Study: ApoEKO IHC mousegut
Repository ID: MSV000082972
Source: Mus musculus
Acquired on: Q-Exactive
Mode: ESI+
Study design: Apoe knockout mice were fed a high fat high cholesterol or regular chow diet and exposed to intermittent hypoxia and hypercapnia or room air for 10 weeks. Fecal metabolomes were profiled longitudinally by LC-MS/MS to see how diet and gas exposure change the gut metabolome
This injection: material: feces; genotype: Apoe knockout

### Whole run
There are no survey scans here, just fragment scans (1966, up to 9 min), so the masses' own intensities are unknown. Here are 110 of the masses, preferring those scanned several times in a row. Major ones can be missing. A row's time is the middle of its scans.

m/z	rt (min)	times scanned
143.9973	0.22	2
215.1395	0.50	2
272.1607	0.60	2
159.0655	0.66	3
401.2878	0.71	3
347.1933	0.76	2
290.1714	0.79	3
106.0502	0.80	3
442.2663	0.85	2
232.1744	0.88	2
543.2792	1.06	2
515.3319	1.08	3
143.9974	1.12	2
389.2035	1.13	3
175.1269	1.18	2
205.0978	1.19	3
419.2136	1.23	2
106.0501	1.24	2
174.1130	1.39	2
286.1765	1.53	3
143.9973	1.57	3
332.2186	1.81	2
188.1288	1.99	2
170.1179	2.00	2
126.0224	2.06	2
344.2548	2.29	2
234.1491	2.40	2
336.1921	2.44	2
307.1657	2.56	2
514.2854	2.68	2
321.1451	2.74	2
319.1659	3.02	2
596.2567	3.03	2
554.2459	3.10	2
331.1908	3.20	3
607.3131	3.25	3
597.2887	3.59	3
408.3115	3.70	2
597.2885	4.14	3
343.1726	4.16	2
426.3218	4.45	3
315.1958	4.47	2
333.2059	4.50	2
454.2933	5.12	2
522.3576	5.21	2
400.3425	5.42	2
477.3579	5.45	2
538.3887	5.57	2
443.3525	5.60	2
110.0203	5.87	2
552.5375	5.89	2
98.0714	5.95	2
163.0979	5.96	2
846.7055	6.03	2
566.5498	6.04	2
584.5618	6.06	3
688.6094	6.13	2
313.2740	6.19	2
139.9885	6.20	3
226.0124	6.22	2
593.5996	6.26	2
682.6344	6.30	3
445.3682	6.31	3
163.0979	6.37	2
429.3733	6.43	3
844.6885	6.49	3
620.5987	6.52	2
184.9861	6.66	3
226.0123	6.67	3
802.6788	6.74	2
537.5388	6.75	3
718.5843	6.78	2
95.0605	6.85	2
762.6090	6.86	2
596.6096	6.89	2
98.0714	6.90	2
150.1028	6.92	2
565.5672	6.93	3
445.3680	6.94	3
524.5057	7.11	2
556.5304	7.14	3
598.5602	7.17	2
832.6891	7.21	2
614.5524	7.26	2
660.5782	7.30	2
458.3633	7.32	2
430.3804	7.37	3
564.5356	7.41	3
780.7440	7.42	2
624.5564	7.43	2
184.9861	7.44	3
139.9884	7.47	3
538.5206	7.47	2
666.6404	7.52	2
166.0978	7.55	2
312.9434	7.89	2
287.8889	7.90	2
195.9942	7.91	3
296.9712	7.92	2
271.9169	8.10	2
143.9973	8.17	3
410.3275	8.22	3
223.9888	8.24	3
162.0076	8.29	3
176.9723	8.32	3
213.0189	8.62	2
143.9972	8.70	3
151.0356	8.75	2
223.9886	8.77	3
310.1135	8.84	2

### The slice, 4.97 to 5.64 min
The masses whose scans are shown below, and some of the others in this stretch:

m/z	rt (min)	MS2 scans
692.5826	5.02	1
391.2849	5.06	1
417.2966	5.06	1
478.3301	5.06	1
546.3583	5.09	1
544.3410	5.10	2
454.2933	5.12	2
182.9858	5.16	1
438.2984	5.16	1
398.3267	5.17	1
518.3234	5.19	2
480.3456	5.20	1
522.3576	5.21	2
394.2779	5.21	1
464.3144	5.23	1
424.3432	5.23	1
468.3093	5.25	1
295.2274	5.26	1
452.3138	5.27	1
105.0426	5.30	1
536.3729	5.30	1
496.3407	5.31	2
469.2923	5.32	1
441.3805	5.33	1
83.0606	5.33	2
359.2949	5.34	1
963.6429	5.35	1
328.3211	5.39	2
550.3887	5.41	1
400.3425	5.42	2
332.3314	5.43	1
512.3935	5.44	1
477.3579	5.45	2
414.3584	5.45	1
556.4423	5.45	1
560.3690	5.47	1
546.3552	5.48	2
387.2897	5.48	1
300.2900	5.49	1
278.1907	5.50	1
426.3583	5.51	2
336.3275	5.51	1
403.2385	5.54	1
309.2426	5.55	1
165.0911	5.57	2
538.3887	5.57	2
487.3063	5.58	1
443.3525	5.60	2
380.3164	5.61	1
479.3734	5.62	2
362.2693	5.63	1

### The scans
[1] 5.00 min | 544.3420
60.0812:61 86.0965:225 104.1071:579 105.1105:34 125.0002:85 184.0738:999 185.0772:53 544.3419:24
Fragments are those of a lysophosphatidylcholine. Mass fits LPC 20:4, C28H50NO7P, as [M+H]+.
Peak assignments:
- 60.0812: C3H10N+
- 86.0965: C5H12N+
- 104.1071: C5H14NO+
- 125.0002: C2H6O4P+
- 184.0738: C5H15NO4P+
- 544.3419: precursor

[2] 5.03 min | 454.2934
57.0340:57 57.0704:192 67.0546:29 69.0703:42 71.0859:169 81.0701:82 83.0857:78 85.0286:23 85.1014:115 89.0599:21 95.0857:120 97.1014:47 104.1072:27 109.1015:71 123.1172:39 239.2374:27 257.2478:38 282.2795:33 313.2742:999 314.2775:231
Level 3: LPE 16:0 | C21H44NO7P | [M+H]+.
Peak assignments:
- 57.0340: C3H5O+
- 57.0704: C4H9+
- 69.0703: C5H9+
- 71.0859: C5H11+
- 81.0701: C6H9+
- 83.0857: C6H11+
- 85.1014: C6H13+
- 95.0857: C7H11+
- 97.1014: C7H13+
- 109.1015: C8H13+
- 313.2742: C19H37O3+

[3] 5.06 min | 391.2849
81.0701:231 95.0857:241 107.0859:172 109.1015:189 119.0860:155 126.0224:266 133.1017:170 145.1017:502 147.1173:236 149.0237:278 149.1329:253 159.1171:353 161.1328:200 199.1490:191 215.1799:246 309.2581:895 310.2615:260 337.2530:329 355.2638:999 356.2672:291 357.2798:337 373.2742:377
12-Ketolithocholic acid, C24H38O4, [M+H]+, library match (level 2). SMILES CC(CCC(=O)O)C1CCC2C3CCC4CC(O)CCC4(C)C3CC(=O)C12C. Compound class: Lipids and lipid-like molecules / Steroids and steroid derivatives.
Peak assignments:
- 81.0701: C6H9+
- 95.0857: C7H11+
- 107.0859: C8H11+
- 109.1015: C8H13+
- 119.0860: C9H11+
- 133.1017: C10H13+
- 145.1017: C11H13+
- 147.1173: C11H15+
- 149.1329: C11H17+
- 159.1171: C12H15+
- 161.1328: C12H17+
- 199.1490: C15H19+
- 215.1799: C16H23+
- 309.2581: C23H33+
- 337.2530: C24H33O+ (3 H2O lost)
- 355.2638: C24H35O2+ (2 H2O lost)
- 373.2742: C24H37O3+ (H2O lost)

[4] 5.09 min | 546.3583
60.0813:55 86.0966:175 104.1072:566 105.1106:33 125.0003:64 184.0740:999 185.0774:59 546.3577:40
LPC 20:3, C28H52NO7P, [M+H]+; lysophosphatidylcholine by its class-specific fragments.
Peak assignments:
- 60.0813: C3H10N+
- 86.0966: C5H12N+
- 104.1072: C5H14NO+
- 125.0003: C2H6O4P+
- 184.0740: C5H15NO4P+
- 546.3577: precursor

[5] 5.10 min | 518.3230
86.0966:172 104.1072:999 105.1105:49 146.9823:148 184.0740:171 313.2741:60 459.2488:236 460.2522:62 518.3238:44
Lipid LPC 16:0 (C24H50NO7P, [M+Na]+), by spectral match. The spectrum gives chain length, not branching or attachment site. Compound class: lysophosphatidylcholine.
Peak assignments:
- 86.0966: C5H12N+
- 104.1072: C5H14NO+
- 146.9823: C2H5NaO4P+
- 313.2741: C19H37O3+
- 459.2488: C21H41NaO7P+ (C3H9N lost)
- 518.3238: precursor

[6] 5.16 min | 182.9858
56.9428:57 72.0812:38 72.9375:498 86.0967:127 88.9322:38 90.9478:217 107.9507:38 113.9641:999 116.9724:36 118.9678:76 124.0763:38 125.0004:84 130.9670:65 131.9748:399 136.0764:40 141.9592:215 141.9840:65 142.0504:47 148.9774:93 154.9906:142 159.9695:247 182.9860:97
Likely inorganic or metal-containing ion.

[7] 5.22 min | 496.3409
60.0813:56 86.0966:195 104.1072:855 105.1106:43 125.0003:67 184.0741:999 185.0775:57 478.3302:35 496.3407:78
Lipid: LPC 16:0 (C24H50NO7P, [M+H]+). Branching and the place of the chain on the backbone are not determined.
Peak assignments:
- 60.0813: C3H10N+
- 86.0966: C5H12N+
- 104.1072: C5H14NO+
- 125.0003: C2H6O4P+
- 184.0741: C5H15NO4P+
- 496.3407: precursor

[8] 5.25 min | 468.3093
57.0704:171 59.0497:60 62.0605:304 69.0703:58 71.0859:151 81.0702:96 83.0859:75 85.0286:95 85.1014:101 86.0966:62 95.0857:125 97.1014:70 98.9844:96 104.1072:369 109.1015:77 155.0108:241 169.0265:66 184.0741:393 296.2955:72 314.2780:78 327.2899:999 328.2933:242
Ion formula C22H47NO7P+; adduct and structure open. Likely class: Glycerophospholipids.
Peak assignments:
- 57.0704: C4H9+
- 59.0497: C3H7O+
- 62.0605: C2H8NO+
- 69.0703: C5H9+
- 71.0859: C5H11+
- 81.0702: C6H9+
- 83.0859: C6H11+
- 85.0286: C4H5O2+
- 85.1014: C6H13+
- 86.0966: C5H12N+
- 95.0857: C7H11+
- 97.1014: C7H13+
- 98.9844: H4O4P+
- 104.1072: C5H14NO+
- 109.1015: C8H13+
- 155.0108: C3H8O5P+
- 169.0265: C4H10O5P+
- 184.0741: C5H15NO4P+
- 296.2955: C19H38NO+
- 327.2899: C20H39O3+

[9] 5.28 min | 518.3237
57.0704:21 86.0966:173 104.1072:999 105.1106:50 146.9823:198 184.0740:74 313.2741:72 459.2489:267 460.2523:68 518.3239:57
LPC 16:0, C24H50NO7P, [M+Na]+ (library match). Class: lysophosphatidylcholine.
Peak assignments:
- 57.0704: C4H9+
- 86.0966: C5H12N+
- 104.1072: C5H14NO+
- 146.9823: C2H5NaO4P+
- 313.2741: C19H37O3+
- 459.2489: C21H41NaO7P+ (C3H9N lost)
- 518.3239: precursor

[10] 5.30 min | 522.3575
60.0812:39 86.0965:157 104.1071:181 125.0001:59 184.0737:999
LPC 18:1, C26H52NO7P, [M+H]+; lysophosphatidylcholine by its class-specific fragments.
Peak assignments:
- 86.0965: C5H12N+
- 104.1071: C5H14NO+
- 125.0001: C2H6O4P+
- 184.0737: C5H15NO4P+

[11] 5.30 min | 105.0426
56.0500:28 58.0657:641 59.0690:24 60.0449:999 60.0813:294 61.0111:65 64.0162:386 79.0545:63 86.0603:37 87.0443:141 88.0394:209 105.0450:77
Ion formula C4H6N2Na+; adduct and structure open. Another ion of the same compound would help confirm this.

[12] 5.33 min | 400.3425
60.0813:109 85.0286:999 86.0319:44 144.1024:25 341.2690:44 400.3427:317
Ion formula C23H46NO4+; adduct and structure open. Likely class: Fatty Acyls.
Peak assignments:
- 60.0813: C3H10N+
- 85.0286: C4H5O2+
- 341.2690: C20H37O4+ (C3H9N lost)
- 400.3427: precursor

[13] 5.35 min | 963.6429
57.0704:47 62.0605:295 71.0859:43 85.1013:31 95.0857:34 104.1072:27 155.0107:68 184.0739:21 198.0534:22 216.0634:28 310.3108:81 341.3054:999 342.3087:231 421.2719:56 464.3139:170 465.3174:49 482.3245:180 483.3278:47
Ion formula C46H97N2O14P2+; adduct and structure open. Likely class: Glycerophospholipids.
Peak assignments:
- 57.0704: C4H9+
- 62.0605: C2H8NO+
- 71.0859: C5H11+
- 155.0107: C3H8O5P+
- 310.3108: C20H40NO+
- 341.3054: C21H41O3+
- 464.3139: C23H47NO6P+
- 482.3245: C23H49NO7P+

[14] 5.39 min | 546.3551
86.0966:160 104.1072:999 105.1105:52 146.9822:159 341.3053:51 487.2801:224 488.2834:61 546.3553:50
Ion C26H54NNaO7P+, likely [M+Na]+ of C26H54NO7P; structure open. Likely class: Glycerophospholipids.
Peak assignments:
- 86.0966: C5H12N+
- 104.1072: C5H14NO+
- 146.9822: C2H5NaO4P+
- 341.3053: C21H41O3+
- 487.2801: C23H45NaO7P+ (C3H9N lost)
- 546.3553: precursor

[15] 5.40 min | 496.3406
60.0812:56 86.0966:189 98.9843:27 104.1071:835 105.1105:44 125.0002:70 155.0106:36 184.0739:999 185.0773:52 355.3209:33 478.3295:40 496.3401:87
lysophosphatidylcholine; LPC 16:0; C24H50NO7P; [M+H]+.
Peak assignments:
- 60.0812: C3H10N+
- 86.0966: C5H12N+
- 104.1071: C5H14NO+
- 125.0002: C2H6O4P+
- 184.0739: C5H15NO4P+
- 478.3295: C24H49NO6P+ (H2O lost)
- 496.3401: precursor

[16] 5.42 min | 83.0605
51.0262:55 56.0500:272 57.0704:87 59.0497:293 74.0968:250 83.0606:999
Ion formula C4H7N2+; adduct and structure open.

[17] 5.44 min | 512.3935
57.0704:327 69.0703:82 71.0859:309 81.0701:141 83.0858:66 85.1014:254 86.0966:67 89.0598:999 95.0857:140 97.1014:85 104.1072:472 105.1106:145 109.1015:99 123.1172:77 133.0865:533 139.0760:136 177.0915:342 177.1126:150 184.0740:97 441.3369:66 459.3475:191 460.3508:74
Ion formula C29H54NO6+; adduct and structure open.
Peak assignments:
- 57.0704: C4H9+
- 69.0703: C5H9+
- 71.0859: C5H11+
- 81.0701: C6H9+
- 83.0858: C6H11+
- 85.1014: C6H13+
- 95.0857: C7H11+
- 97.1014: C7H13+
- 109.1015: C8H13+
- 123.1172: C9H15+
- 139.0760: C8H11O2+
- 177.0915: C11H13O2+
- 441.3369: C29H45O3+
- 459.3475: C29H47O4+ (2 H2O + NH3 lost)

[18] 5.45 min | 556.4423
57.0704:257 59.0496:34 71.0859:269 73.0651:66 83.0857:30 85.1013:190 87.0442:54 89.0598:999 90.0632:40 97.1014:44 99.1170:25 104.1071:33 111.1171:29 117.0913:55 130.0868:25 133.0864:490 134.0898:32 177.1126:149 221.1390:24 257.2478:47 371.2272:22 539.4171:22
[M+NH4]+ of C28H58O9; probably Octaethylene glycol monododecyl ether, CCCCCCCCCCCCOCCOCCOCCOCCOCCOCCOCCOCCO or a near isomer. Likely class: Organooxygen compounds.
Peak assignments:
- 57.0704: C4H9+
- 71.0859: C5H11+
- 73.0651: C4H9O+
- 85.1013: C6H13+
- 87.0442: C4H7O2+
- 89.0598: C4H9O2+
- 97.1014: C7H13+
- 117.0913: C6H13O2+
- 133.0864: C6H13O3+
- 177.1126: C8H17O4+
- 257.2478: C16H33O2+

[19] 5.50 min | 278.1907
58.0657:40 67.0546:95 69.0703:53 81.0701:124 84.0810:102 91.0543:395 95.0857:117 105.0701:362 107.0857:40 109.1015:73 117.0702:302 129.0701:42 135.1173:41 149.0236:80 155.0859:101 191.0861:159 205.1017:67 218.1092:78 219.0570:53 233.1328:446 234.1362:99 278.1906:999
Tentative: Amitriptyline (C20H23N, [M+H]+), CN(C)CCC=C1c2ccccc2CCc2ccccc21, or a close isomer. Class: Dibenzocycloheptenes.
Peak assignments:
- 58.0657: C3H8N+
- 84.0810: C5H10N+
- 91.0543: C7H7+
- 105.0701: C8H9+
- 117.0702: C9H9+
- 129.0701: C10H9+
- 155.0859: C12H11+
- 191.0861: C15H11+ (C5H13N lost)
- 205.1017: C16H13+ (C4H11N lost)
- 218.1092: C17H14+•
- 233.1328: C18H17+ (C2H7N lost)
- 278.1906: precursor

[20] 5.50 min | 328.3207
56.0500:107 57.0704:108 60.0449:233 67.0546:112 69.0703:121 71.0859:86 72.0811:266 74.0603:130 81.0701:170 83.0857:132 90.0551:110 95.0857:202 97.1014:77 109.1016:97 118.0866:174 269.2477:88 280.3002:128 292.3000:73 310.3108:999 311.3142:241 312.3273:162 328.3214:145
Ion C20H42NO2+, likely [M+H]+ of C20H41NO2; structure open.
Peak assignments:
- 56.0500: C3H6N+
- 57.0704: C4H9+
- 60.0449: C2H6NO+
- 67.0546: C5H7+
- 69.0703: C5H9+
- 71.0859: C5H11+
- 72.0811: C4H10N+
- 74.0603: C3H8NO+
- 81.0701: C6H9+
- 83.0857: C6H11+
- 90.0551: C3H8NO2+
- 95.0857: C7H11+
- 97.1014: C7H13+
- 109.1016: C8H13+
- 118.0866: C5H12NO2+
- 269.2477: C17H33O2+ (C3H9N lost)
- 280.3002: C19H38N+ (CH4O2 lost)
- 292.3000: C20H38N+ (2 H2O lost)
- 310.3108: C20H40NO+ (H2O lost)
- 328.3214: precursor

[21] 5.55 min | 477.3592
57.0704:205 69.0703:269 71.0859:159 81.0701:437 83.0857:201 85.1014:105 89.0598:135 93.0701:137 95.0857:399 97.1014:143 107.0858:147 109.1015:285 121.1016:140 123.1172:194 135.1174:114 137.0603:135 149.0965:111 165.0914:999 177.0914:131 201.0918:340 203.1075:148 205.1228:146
Ion C29H49O5+, likely [M+H]+ of C29H48O5; structure open. Likely class: Prenol lipids.
Candidates for C29H48O5 [M+H]+, with the chance of each:
- CC1=C(C)C(=O)C(CCC(C)(O)CCCC(C)CCCC(C)CCCC(C)C(=O)O)=C(C)C1=O 20%
- something else 80%
Peak assignments:
- 57.0704: C4H9+
- 69.0703: C5H9+
- 71.0859: C5H11+
- 81.0701: C6H9+
- 83.0857: C6H11+
- 85.1014: C6H13+
- 93.0701: C7H9+
- 95.0857: C7H11+
- 97.1014: C7H13+
- 107.0858: C8H11+
- 109.1015: C8H13+
- 121.1016: C9H13+
- 123.1172: C9H15+
- 135.1174: C10H15+
- 137.0603: C8H9O2+
- 149.0965: C10H13O+
- 165.0914: C10H13O2+
- 177.0914: C11H13O2+
- 201.0918: C13H13O2+
- 203.1075: C13H15O2+
- 205.1228: C13H17O2+

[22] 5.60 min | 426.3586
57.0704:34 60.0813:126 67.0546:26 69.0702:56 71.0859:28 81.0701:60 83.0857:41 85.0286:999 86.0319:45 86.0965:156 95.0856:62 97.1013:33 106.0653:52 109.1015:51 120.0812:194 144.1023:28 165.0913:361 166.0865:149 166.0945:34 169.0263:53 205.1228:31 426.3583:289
Lipid: CAR 18:1 (C25H47NO4, [M+H]+).
Peak assignments:
- 60.0813: C3H10N+
- 69.0702: C5H9+
- 81.0701: C6H9+
- 83.0857: C6H11+
- 85.0286: C4H5O2+
- 86.0965: C5H12N+
- 95.0856: C7H11+
- 106.0653: C7H8N+
- 109.1015: C8H13+
- 120.0812: C8H10N+
- 165.0913: C10H13O2+
- 166.0865: C9H12NO2+
- 426.3583: precursor

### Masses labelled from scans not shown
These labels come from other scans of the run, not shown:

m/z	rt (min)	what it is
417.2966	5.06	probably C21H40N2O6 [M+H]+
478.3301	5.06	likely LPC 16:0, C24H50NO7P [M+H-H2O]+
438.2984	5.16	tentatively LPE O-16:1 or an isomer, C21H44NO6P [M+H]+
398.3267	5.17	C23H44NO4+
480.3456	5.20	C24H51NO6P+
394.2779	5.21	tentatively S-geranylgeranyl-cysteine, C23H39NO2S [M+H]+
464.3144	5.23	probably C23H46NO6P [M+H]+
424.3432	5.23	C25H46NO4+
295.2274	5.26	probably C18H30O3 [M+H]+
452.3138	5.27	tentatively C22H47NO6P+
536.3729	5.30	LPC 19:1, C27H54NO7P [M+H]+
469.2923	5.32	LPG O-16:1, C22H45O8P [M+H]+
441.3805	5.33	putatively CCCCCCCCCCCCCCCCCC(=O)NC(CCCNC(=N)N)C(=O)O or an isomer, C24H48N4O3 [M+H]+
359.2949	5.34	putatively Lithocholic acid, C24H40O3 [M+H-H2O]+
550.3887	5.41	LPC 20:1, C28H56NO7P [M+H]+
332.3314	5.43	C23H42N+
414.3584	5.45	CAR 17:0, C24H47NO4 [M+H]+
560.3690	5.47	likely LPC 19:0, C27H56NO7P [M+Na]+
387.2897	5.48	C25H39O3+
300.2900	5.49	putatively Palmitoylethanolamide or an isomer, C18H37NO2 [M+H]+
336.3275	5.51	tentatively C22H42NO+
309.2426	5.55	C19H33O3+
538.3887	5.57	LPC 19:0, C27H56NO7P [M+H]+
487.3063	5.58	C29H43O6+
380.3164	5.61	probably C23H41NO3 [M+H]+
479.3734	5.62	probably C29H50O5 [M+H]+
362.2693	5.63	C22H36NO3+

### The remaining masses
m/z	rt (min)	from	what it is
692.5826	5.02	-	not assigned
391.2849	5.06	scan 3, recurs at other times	putatively 12-Ketolithocholic acid, C24H38O4 [M+H]+ (perhaps background, or a peak's tail)
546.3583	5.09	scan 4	LPC 20:3, C28H52NO7P [M+H]+
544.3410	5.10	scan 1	LPC 20:4, C28H50NO7P [M+H]+
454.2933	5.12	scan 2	LPE 16:0, C21H44NO7P [M+H]+
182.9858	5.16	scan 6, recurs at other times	probably an inorganic or metal-containing ion (perhaps background, or a peak's tail)
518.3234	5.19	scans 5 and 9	putatively LPC 16:0, C24H50NO7P [M+Na]+
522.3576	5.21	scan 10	LPC 18:1, C26H52NO7P [M+H]+
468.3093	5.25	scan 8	C22H47NO7P+
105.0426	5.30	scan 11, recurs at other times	probably C4H6N2Na+ (perhaps background, or a peak's tail)
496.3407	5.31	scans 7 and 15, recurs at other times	LPC 16:0, C24H50NO7P [M+H]+ (perhaps background, or a peak's tail)
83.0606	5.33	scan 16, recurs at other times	probably C4H7N2+ (perhaps background, or a peak's tail)
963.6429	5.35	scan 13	C46H97N2O14P2+
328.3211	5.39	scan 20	probably C20H41NO2 [M+H]+
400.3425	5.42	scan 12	C23H46NO4+
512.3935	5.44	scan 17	C29H54NO6+
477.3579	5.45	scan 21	probably C29H48O5 [M+H]+
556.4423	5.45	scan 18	likely Octaethylene glycol monododecyl ether or an isomer, C28H58O9 [M+NH4]+, usually a lab contaminant
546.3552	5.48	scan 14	probably C26H54NO7P [M+Na]+
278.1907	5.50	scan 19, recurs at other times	tentatively Amitriptyline or an isomer, C20H23N [M+H]+ (perhaps background, or a peak's tail)
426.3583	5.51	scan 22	CAR 18:1, C25H47NO4 [M+H]+
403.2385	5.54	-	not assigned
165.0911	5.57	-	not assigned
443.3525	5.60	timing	probably [M+H-2H2O]+ of the molecule that gives 479.3734 (C29H50O5)

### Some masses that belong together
- At 5.62 min, 2 masses probably come from one molecule, C29H50O5: 479.3734 [M+H]+ and 443.3525 [M+H-2H2O]+.